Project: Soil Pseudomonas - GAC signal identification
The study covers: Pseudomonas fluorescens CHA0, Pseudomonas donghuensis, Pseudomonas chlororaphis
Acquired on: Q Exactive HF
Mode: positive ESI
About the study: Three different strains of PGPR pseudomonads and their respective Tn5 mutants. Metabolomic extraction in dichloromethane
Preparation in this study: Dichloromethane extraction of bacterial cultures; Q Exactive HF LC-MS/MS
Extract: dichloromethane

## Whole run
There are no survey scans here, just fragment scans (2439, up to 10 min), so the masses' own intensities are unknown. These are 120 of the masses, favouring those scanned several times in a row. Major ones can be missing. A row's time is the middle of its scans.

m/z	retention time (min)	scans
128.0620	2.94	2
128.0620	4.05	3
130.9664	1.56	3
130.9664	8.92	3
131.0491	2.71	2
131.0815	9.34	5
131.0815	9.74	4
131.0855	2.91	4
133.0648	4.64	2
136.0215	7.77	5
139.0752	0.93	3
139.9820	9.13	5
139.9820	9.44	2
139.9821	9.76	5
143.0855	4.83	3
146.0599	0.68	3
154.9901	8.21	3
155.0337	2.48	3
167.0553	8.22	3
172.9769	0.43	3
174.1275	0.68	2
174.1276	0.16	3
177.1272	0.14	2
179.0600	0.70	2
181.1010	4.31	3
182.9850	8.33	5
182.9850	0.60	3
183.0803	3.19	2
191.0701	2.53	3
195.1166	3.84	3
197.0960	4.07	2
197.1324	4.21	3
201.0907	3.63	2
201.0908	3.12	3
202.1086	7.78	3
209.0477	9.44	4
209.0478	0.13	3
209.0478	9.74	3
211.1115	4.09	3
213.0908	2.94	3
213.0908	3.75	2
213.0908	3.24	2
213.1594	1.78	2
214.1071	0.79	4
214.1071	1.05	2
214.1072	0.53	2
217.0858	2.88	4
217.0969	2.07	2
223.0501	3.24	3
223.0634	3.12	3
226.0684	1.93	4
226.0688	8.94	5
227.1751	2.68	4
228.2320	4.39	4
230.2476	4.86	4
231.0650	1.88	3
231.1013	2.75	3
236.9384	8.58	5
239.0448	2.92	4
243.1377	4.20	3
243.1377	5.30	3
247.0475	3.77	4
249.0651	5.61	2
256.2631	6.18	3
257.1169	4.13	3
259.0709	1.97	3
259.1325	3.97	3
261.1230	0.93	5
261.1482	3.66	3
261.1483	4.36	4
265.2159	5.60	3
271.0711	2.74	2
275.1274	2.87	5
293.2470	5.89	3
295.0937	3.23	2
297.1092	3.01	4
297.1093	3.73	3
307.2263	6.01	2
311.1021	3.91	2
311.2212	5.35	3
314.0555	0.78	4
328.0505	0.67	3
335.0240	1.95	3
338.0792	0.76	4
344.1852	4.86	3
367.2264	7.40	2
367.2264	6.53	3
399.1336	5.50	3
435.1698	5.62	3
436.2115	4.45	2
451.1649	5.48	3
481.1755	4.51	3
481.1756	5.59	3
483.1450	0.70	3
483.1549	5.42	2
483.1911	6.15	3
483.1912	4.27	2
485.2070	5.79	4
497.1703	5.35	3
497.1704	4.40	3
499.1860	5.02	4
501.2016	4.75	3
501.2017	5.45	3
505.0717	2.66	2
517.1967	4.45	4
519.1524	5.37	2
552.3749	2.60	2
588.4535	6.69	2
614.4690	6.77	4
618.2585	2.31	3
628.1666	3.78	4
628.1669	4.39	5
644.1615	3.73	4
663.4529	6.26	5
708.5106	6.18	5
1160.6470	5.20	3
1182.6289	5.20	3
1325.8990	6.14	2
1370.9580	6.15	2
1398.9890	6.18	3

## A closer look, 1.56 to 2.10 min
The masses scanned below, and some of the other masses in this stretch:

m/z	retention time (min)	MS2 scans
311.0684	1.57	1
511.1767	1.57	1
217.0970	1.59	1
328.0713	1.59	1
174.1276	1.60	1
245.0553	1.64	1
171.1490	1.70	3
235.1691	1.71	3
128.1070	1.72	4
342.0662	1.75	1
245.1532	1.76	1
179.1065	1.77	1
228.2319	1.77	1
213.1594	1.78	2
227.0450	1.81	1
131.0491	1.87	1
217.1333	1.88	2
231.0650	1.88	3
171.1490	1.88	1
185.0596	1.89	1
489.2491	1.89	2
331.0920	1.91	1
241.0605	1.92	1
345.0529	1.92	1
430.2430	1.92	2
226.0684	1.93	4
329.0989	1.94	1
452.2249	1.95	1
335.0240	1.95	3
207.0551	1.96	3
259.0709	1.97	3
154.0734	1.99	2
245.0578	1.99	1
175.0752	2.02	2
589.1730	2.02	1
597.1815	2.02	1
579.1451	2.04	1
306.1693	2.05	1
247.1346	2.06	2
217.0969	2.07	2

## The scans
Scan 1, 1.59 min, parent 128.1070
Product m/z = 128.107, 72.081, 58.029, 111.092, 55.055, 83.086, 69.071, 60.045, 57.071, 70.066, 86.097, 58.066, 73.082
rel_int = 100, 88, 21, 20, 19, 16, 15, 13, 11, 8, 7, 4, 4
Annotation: Composition C7H14NO+; not identified further.
Annotated peaks: 55.055 C4H7+ (loss of C3H7NO); 57.071 C4H9+ (loss of C3H5NO); 58.029 C2H4NO+ (loss of C5H10); 58.066 C3H8N+ (loss of C4H6O); 60.045 C2H6NO+ (loss of C5H8); 69.071 C5H9+ (loss of C2H5NO); 70.066 C4H8N+ (loss of C3H6O); 72.081 C4H10N+ (loss of C3H4O); 83.086 C6H11+ (loss of CH3NO); 86.097 C5H12N+ (loss of C2H2O); 128.107 C7H14NO+ (precursor)

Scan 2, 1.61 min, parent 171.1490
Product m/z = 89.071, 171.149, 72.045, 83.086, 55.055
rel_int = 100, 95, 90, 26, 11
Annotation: Ion C9H19N2O+, likely [M+H]+ of C9H18N2O; structure open.
Chance of each structure for C9H18N2O [M+H]+: 3-Cyclohexyl-1,1-dimethylurea, CN(C)C(=O)NC1CCCCC1: 0.28; none of these: 0.72
Annotated peaks: 55.055 C4H7+; 72.045 C3H6NO+ (loss of C6H13N); 83.086 C6H11+ (loss of C3H8N2O); 89.071 C3H9N2O+ (loss of C6H10); 171.149 C9H19N2O+ (precursor)

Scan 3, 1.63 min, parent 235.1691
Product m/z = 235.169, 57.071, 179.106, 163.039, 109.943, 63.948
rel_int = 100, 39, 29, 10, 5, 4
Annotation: Ion C15H23O2+, likely [M+H]+ of C15H22O2; structure open.
Chance of each structure for C15H22O2 [M+H]+: 3,5-Ditert-butyl-4-hydroxybenzaldehyde, CC(C)(C)c1cc(C=O)cc(C(C)(C)C)c1O: 0.37; 3,5-Di-tert-butylsalicylaldehyde, CC(C)(C)c1cc(C=O)c(O)c(C(C)(C)C)c1: 0.04; none of these: 0.59
Annotated peaks: 57.071 C4H9+; 179.106 C11H15O2+ (loss of C4H8); 235.169 C15H23O2+ (precursor)

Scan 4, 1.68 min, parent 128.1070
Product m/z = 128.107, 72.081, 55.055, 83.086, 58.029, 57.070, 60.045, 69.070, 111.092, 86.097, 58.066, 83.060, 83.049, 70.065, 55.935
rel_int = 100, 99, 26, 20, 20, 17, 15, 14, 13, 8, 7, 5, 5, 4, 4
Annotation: Composition C7H14NO+; not identified further.
Annotated peaks: 55.055 C4H7+ (loss of C3H7NO); 57.070 C4H9+ (loss of C3H5NO); 58.029 C2H4NO+ (loss of C5H10); 58.066 C3H8N+ (loss of C4H6O); 60.045 C2H6NO+ (loss of C5H8); 69.070 C5H9+ (loss of C2H5NO); 70.065 C4H8N+ (loss of C3H6O); 72.081 C4H10N+ (loss of C3H4O); 83.049 C5H7O+ (loss of C2H7N); 83.086 C6H11+ (loss of CH3NO); 86.097 C5H12N+ (loss of C2H2O); 128.107 C7H14NO+ (precursor)

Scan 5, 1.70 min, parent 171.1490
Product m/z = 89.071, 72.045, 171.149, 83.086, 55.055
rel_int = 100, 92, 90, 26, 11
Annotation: Ion C9H19N2O+, likely [M+H]+ of C9H18N2O; structure open.
Chance of each structure for C9H18N2O [M+H]+: 3-Cyclohexyl-1,1-dimethylurea, CN(C)C(=O)NC1CCCCC1: 0.28; none of these: 0.72
Annotated peaks: 55.055 C4H7+; 72.045 C3H6NO+ (loss of C6H13N); 83.086 C6H11+ (loss of C3H8N2O); 89.071 C3H9N2O+ (loss of C6H10); 171.149 C9H19N2O+ (precursor)

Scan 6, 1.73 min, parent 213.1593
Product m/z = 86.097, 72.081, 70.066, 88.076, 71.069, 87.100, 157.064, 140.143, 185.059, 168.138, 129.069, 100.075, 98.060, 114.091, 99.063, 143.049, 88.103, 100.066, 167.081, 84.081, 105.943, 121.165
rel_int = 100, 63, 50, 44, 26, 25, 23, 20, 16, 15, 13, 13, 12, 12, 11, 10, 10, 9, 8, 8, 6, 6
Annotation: Composition C11H21N2O2+; not identified further.
Annotated peaks: 70.066 C4H8N+; 72.081 C4H10N+; 84.081 C5H10N+; 86.097 C5H12N+; 88.076 C4H10NO+; 98.060 C5H8NO+; 100.075 C5H10NO+; 114.091 C6H12NO+ (loss of C5H9NO); 140.143 C9H18N+ (loss of C2H3NO2); 168.138 C10H18NO+ (loss of CH3NO)

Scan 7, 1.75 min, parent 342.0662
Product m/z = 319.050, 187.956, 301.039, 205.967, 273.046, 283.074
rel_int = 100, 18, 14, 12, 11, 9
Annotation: Likely metal adduct ion.

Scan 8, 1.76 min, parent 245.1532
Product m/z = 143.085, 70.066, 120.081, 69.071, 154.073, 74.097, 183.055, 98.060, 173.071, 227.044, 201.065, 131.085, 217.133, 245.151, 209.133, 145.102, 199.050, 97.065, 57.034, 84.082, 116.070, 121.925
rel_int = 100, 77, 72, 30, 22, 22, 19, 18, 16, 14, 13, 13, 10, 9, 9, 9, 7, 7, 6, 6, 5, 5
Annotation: Low-mass fragments fit 143.085 C11H11+, 131.085 C10H11+, 97.065 C6H9O+, 74.097 C4H12N+, 70.066 C4H8N+. Often a marker: 70.066 (proline immonium); isomers are possible.

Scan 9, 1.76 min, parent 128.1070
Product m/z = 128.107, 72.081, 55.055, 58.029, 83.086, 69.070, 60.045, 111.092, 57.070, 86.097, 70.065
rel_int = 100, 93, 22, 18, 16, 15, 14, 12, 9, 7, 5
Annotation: Composition C7H14NO+; not identified further.
Annotated peaks: 55.055 C4H7+ (loss of C3H7NO); 57.070 C4H9+ (loss of C3H5NO); 58.029 C2H4NO+ (loss of C5H10); 60.045 C2H6NO+ (loss of C5H8); 69.070 C5H9+ (loss of C2H5NO); 70.065 C4H8N+ (loss of C3H6O); 72.081 C4H10N+ (loss of C3H4O); 83.086 C6H11+ (loss of CH3NO); 86.097 C5H12N+ (loss of C2H2O); 128.107 C7H14NO+ (precursor)

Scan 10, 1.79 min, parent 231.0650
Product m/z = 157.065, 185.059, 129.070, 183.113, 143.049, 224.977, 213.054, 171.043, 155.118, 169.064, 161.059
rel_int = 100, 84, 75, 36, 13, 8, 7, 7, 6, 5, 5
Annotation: Composition C13H11O4+; not identified further.
Chance of each structure for C13H10O4 [M+H]+: O=C1CCC2(O1)C(=O)c1ccccc1C1OC12: 0.10; none of these: 0.90
Annotated peaks: 129.070 C10H9+; 143.049 C10H7O+ (loss of C3H4O3); 157.065 C11H9O+ (loss of C2H2O3); 161.059 C10H9O2+ (loss of C3H2O2); 185.059 C12H9O2+ (loss of CH2O2); 213.054 C13H9O3+ (loss of H2O)

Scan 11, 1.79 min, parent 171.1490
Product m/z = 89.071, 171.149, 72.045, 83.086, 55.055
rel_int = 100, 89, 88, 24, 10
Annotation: Ion C9H19N2O+, likely [M+H]+ of C9H18N2O; structure open.
Chance of each structure for C9H18N2O [M+H]+: 3-Cyclohexyl-1,1-dimethylurea, CN(C)C(=O)NC1CCCCC1: 0.28; none of these: 0.72
Annotated peaks: 55.055 C4H7+; 72.045 C3H6NO+ (loss of C6H13N); 83.086 C6H11+ (loss of C3H8N2O); 89.071 C3H9N2O+ (loss of C6H10); 171.149 C9H19N2O+ (precursor)

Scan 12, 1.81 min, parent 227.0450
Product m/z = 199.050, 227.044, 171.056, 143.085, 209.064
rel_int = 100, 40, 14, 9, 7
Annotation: Ion C12H7N2O3+, likely [M+H]+ of C12H6N2O3; structure open.
Annotated peaks: 171.056 C10H7N2O+ (loss of C2O2); 199.050 C11H7N2O2+ (loss of CO); 227.044 C12H7N2O3+ (precursor)

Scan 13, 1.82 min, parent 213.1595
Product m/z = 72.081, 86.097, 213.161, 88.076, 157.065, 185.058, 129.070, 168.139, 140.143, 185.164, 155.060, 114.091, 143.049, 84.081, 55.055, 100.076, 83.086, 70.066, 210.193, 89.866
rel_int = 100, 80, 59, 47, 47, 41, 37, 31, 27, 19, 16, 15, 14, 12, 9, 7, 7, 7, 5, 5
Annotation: Composition C11H21N2O2+; not identified further. Likely class: Carboxylic acids and derivatives.
Annotated peaks: 55.055 C4H7+; 70.066 C4H8N+; 72.081 C4H10N+; 83.086 C6H11+; 84.081 C5H10N+; 86.097 C5H12N+; 88.076 C4H10NO+; 100.076 C5H10NO+; 114.091 C6H12NO+ (loss of C5H9NO); 140.143 C9H18N+ (loss of C2H3NO2); 168.139 C10H18NO+ (loss of CH3NO); 185.164 C10H21N2O+ (loss of CO); 213.161 C11H21N2O2+ (precursor)

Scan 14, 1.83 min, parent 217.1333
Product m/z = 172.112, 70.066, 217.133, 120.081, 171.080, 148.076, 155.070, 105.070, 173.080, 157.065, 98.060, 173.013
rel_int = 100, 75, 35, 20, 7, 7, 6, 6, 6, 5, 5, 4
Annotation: Composition C13H17N2O+; not identified further. Possibly formed in the source.
Annotated peaks: 70.066 C4H8N+; 98.060 C5H8NO+; 105.070 C8H9+; 120.081 C8H10N+ (loss of C5H7NO); 148.076 C9H10NO+ (loss of C4H7N); 157.065 C11H9O+ (loss of C2H8N2); 171.080 C12H11O+ (loss of CH6N2); 172.112 C12H14N+ (loss of CH3NO); 217.133 C13H17N2O+ (precursor)

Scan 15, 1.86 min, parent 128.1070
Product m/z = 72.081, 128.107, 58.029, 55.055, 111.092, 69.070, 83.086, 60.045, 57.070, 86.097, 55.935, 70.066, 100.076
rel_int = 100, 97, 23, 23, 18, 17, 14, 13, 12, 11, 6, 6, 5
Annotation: Composition C7H14NO+; not identified further.
Annotated peaks: 55.055 C4H7+ (loss of C3H7NO); 57.070 C4H9+ (loss of C3H5NO); 58.029 C2H4NO+ (loss of C5H10); 60.045 C2H6NO+ (loss of C5H8); 69.070 C5H9+ (loss of C2H5NO); 70.066 C4H8N+ (loss of C3H6O); 72.081 C4H10N+ (loss of C3H4O); 83.086 C6H11+ (loss of CH3NO); 86.097 C5H12N+ (loss of C2H2O); 100.076 C5H10NO+ (loss of C2H4); 128.107 C7H14NO+ (precursor)

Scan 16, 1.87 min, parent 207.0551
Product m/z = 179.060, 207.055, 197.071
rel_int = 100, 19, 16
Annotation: [M+H-H2O]+ of C13H8N2O2: phenazine-1-carboxylic acid, O=C(O)c1cccc2nc3ccccc3nc12.
Chance of each structure for C13H8N2O2 [M+H-H2O]+: phenazine-1-carboxylic acid, O=C(O)c1cccc2nc3ccccc3nc12: 0.96; none of these: 0.04
Annotated peaks: 179.060 C12H7N2+ (loss of CO); 207.055 C13H7N2O+ (precursor)

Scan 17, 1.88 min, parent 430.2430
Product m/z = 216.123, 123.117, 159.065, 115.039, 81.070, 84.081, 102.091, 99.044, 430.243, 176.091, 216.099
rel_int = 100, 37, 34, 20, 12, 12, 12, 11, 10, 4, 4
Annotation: Ion C21H36NO8+, likely [M+H]+ of C21H35NO8; structure open. Likely class: Carboxylic acids and derivatives.
Chance of each structure for C21H35NO8 [M+H]+: COC(=O)CCC(=O)OCCN1C(C)(C)CC(OC(=O)CCC(=O)OC)CC1(C)C: 0.61; none of these: 0.39
Annotated peaks: 81.070 C6H9+; 84.081 C5H10N+; 99.044 C5H7O2+; 102.091 C5H12NO+; 115.039 C5H7O3+; 123.117 C9H15+; 159.065 C7H11O4+; 176.091 C7H14NO4+; 216.123 C10H18NO4+; 430.243 C21H36NO8+ (precursor)

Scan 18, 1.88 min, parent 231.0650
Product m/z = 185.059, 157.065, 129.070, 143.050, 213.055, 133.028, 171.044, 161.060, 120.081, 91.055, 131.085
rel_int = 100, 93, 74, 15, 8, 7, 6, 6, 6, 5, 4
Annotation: Composition C13H11O4+; not identified further.
Chance of each structure for C13H10O4 [M+H]+: O=C1CCC2(O1)C(=O)c1ccccc1C1OC12: 0.10; none of these: 0.90
Annotated peaks: 91.055 C7H7+; 129.070 C10H9+; 131.085 C10H11+ (loss of C3O4); 133.028 C8H5O2+ (loss of C5H6O2); 143.050 C10H7O+ (loss of C3H4O3); 157.065 C11H9O+ (loss of C2H2O3); 161.060 C10H9O2+ (loss of C3H2O2); 171.044 C11H7O2+ (loss of C2H4O2); 185.059 C12H9O2+ (loss of CH2O2); 213.055 C13H9O3+ (loss of H2O)

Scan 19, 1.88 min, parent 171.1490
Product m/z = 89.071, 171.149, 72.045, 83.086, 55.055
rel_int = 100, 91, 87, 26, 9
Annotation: Ion C9H19N2O+, likely [M+H]+ of C9H18N2O; structure open.
Chance of each structure for C9H18N2O [M+H]+: 3-Cyclohexyl-1,1-dimethylurea, CN(C)C(=O)NC1CCCCC1: 0.28; none of these: 0.72
Annotated peaks: 55.055 C4H7+; 72.045 C3H6NO+ (loss of C6H13N); 83.086 C6H11+ (loss of C3H8N2O); 89.071 C3H9N2O+ (loss of C6H10); 171.149 C9H19N2O+ (precursor)

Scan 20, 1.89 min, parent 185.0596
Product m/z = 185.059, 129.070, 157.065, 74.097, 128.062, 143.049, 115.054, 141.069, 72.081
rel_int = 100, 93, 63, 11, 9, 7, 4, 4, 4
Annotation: Composition C12H9O2+; not identified further.
Annotated peaks: 115.054 C9H7+ (loss of C3H2O2); 129.070 C10H9+ (loss of C2O2); 141.069 C11H9+ (loss of CO2); 143.049 C10H7O+ (loss of C2H2O); 157.065 C11H9O+ (loss of CO); 185.059 C12H9O2+ (precursor)

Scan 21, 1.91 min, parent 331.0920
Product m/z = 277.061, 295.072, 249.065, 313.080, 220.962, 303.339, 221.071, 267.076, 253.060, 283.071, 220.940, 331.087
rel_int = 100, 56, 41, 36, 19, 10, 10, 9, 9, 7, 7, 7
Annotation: Ion C16H15N2O6+, likely [M+H]+ of C16H14N2O6; structure open.
Annotated peaks: 221.071 C14H9N2O+; 253.060 C14H9N2O3+ (loss of C2H6O3); 267.076 C15H11N2O3+ (loss of CH2O2 + H2O); 277.061 C16H9N2O3+ (loss of 3 H2O); 283.071 C15H11N2O4+ (loss of CH4O2); 295.072 C16H11N2O4+ (loss of 2 H2O)

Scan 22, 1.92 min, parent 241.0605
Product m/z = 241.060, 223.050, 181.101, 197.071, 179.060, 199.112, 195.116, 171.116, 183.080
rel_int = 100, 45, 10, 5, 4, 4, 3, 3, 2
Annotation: Ion C13H9N2O3+, likely [M+H]+ of C13H8N2O3; structure open. Likely class: Diazanaphthalenes.
Chance of each structure for C13H8N2O3 [M+H]+: 2-Hydroxyphenanzine-1-Carboxylic acid, O=C(O)c1c2[nH]c3ccccc3nc-2ccc1=O: 0.09; 6-hydroxyphenazine-1-carboxylic acid, O=C(O)c1cccc2nc3c(O)cccc3nc12: 0.09; 1,4-DPCA, O=C(O)c1c[nH]c2c(ccc3cccnc32)c1=O: 0.07; none of these: 0.75
Annotated peaks: 179.060 C12H7N2+ (loss of CH2O3); 197.071 C12H9N2O+ (loss of CO2); 223.050 C13H7N2O2+ (loss of H2O); 241.060 C13H9N2O3+ (precursor)

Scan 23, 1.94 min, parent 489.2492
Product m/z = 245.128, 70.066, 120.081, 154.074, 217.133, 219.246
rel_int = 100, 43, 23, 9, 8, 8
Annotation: Composition C28H33N4O4+; not identified further.
Annotated peaks: 70.066 C4H8N+; 120.081 C8H10N+; 217.133 C13H17N2O+; 245.128 C14H17N2O2+

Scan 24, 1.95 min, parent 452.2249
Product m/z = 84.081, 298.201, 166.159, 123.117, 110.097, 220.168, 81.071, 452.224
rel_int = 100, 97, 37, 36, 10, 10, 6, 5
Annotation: Elutes with scan 17, and the two masses fit one molecule, C21H35NO8, as [M+H]+ there and [M+Na]+ here. [M+Na]+ of C21H35NO8; a weak lead is COC(=O)CCC(=O)OCCN1C(C)(C)CC(OC(=O)CCC(=O)OC)CC1(C)C or something close to it.
Chance of each structure for C21H35NO8 [M+Na]+: COC(=O)CCC(=O)OCCN1C(C)(C)CC(OC(=O)CCC(=O)OC)CC1(C)C: 0.38; none of these: 0.62
Annotated peaks: 81.071 C6H9+; 84.081 C5H10N+; 110.097 C7H12N+; 123.117 C9H15+; 166.159 C11H20N+; 220.168 C12H23NNaO+; 298.201 C16H28NO4+; 452.224 C21H35NNaO8+ (precursor)

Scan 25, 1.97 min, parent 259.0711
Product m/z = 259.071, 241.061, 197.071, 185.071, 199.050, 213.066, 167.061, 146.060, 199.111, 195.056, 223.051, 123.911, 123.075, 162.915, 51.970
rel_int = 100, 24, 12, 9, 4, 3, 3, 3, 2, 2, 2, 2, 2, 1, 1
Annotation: Ion C13H11N2O4+, likely [M+H]+ of C13H10N2O4; structure open.
Chance of each structure for C13H10N2O4 [M+H]+: O=C(O)c1cc2c([nH]c3ccccc32)c(C(O)O)n1 (in silico): 0.10; O=C(O)C(O)c1nccc2c1[nH]c1c(O)cccc12 (in silico): 0.04; none of these: 0.86
Annotated peaks: 146.060 C9H8NO+; 167.061 C11H7N2+ (loss of C2H4O4); 185.071 C11H9N2O+ (loss of C2H2O3); 195.056 C12H7N2O+ (loss of CH2O2 + H2O); 197.071 C12H9N2O+ (loss of CH2O3); 199.050 C11H7N2O2+ (loss of C2H4O2); 213.066 C12H9N2O2+ (loss of CH2O2); 223.051 C13H7N2O2+ (loss of 2 H2O); 241.061 C13H9N2O3+ (loss of H2O); 259.071 C13H11N2O4+ (precursor)

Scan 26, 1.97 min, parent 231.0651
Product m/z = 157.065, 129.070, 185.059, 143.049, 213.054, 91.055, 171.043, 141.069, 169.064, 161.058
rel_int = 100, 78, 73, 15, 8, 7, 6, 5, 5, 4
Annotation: Composition C13H11O4+; not identified further.
Chance of each structure for C13H10O4 [M+H]+: O=C1CCC2(O1)C(=O)c1ccccc1C1OC12: 0.10; none of these: 0.90
Annotated peaks: 91.055 C7H7+; 129.070 C10H9+; 141.069 C11H9+ (loss of C2H2O4); 143.049 C10H7O+ (loss of C3H4O3); 157.065 C11H9O+ (loss of C2H2O3); 169.064 C12H9O+ (loss of CH2O3); 171.043 C11H7O2+ (loss of C2H4O2); 185.059 C12H9O2+ (loss of CH2O2); 213.054 C13H9O3+ (loss of H2O)

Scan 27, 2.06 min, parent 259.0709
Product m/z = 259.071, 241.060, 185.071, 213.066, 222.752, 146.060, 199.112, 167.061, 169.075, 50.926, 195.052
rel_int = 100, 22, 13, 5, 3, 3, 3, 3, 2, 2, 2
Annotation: Ion C13H11N2O4+, likely [M+H]+ of C13H10N2O4; structure open.
Chance of each structure for C13H10N2O4 [M+H]+: O=C(O)c1cc2c([nH]c3ccccc32)c(C(O)O)n1 (in silico): 0.10; O=C(O)C(O)c1nccc2c1[nH]c1c(O)cccc12 (in silico): 0.04; none of these: 0.86
Annotated peaks: 146.060 C9H8NO+; 167.061 C11H7N2+ (loss of C2H4O4); 185.071 C11H9N2O+ (loss of C2H2O3); 213.066 C12H9N2O2+ (loss of CH2O2); 241.060 C13H9N2O3+ (loss of H2O); 259.071 C13H11N2O4+ (precursor)

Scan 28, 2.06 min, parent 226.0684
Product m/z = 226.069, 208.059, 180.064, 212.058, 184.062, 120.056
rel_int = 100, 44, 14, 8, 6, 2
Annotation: Mass differences fit H2O to 208.059, CH2O2 to 180.064. Low-mass fragments fit 120.056 C6H6N3+.

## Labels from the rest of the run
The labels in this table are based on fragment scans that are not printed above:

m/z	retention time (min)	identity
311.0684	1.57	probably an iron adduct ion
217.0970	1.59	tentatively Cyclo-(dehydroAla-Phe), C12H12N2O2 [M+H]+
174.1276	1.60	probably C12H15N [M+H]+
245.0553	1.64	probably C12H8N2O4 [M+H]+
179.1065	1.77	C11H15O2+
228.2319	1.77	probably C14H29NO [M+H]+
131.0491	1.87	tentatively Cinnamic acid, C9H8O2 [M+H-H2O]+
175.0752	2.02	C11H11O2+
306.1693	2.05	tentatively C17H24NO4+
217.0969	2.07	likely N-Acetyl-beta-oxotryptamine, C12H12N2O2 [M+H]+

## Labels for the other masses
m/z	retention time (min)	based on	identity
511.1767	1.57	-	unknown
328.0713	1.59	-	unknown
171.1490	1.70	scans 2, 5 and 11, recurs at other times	probably C9H18N2O [M+H]+ (perhaps background, or a peak's tail)
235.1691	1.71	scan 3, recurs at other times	probably C15H22O2 [M+H]+ (perhaps background, or a peak's tail)
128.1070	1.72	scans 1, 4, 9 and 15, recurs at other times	C7H14NO+ (perhaps background, or a peak's tail)
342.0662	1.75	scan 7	probably a metal adduct ion
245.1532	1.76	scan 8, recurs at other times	unknown (perhaps background, or a peak's tail)
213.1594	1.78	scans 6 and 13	C11H21N2O2+
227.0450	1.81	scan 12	probably C12H6N2O3 [M+H]+
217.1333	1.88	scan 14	C13H17N2O+
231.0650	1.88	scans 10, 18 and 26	C13H11O4+
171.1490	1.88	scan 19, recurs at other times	probably C9H18N2O [M+H]+ (perhaps background, or a peak's tail)
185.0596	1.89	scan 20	C12H9O2+
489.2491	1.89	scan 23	C28H33N4O4+
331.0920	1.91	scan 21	probably C16H14N2O6 [M+H]+
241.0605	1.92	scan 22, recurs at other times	probably C13H8N2O3 [M+H]+ (perhaps background, or a peak's tail)
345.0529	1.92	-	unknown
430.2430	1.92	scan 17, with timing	probably [M+H]+ of the molecule that gives 452.2249 (C21H35NO8), usually a lab contaminant
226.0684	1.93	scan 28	unknown
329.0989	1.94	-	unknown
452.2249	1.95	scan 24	tentatively COC(=O)CCC(=O)OCCN1C(C)(C)CC(OC(=O)CCC(=O)OC)CC1(C)C or an isomer, C21H35NO8 [M+Na]+, usually a lab contaminant
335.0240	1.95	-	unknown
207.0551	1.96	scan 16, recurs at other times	phenazine-1-carboxylic acid, C13H8N2O2 [M+H-H2O]+ (perhaps background, or a peak's tail)
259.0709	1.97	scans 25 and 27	probably C13H10N2O4 [M+H]+
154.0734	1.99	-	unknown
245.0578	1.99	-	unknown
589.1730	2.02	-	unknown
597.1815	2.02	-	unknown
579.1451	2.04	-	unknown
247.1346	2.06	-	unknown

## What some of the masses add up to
- At 1.95 min, 2 masses probably come from one molecule, tentatively COC(=O)CCC(=O)OCCN1C(C)(C)CC(OC(=O)CCC(=O)OC)CC1(C)C or an isomer (C21H35NO8), usually a lab contaminant: 452.2249 [M+Na]+ and 430.2430 [M+H]+.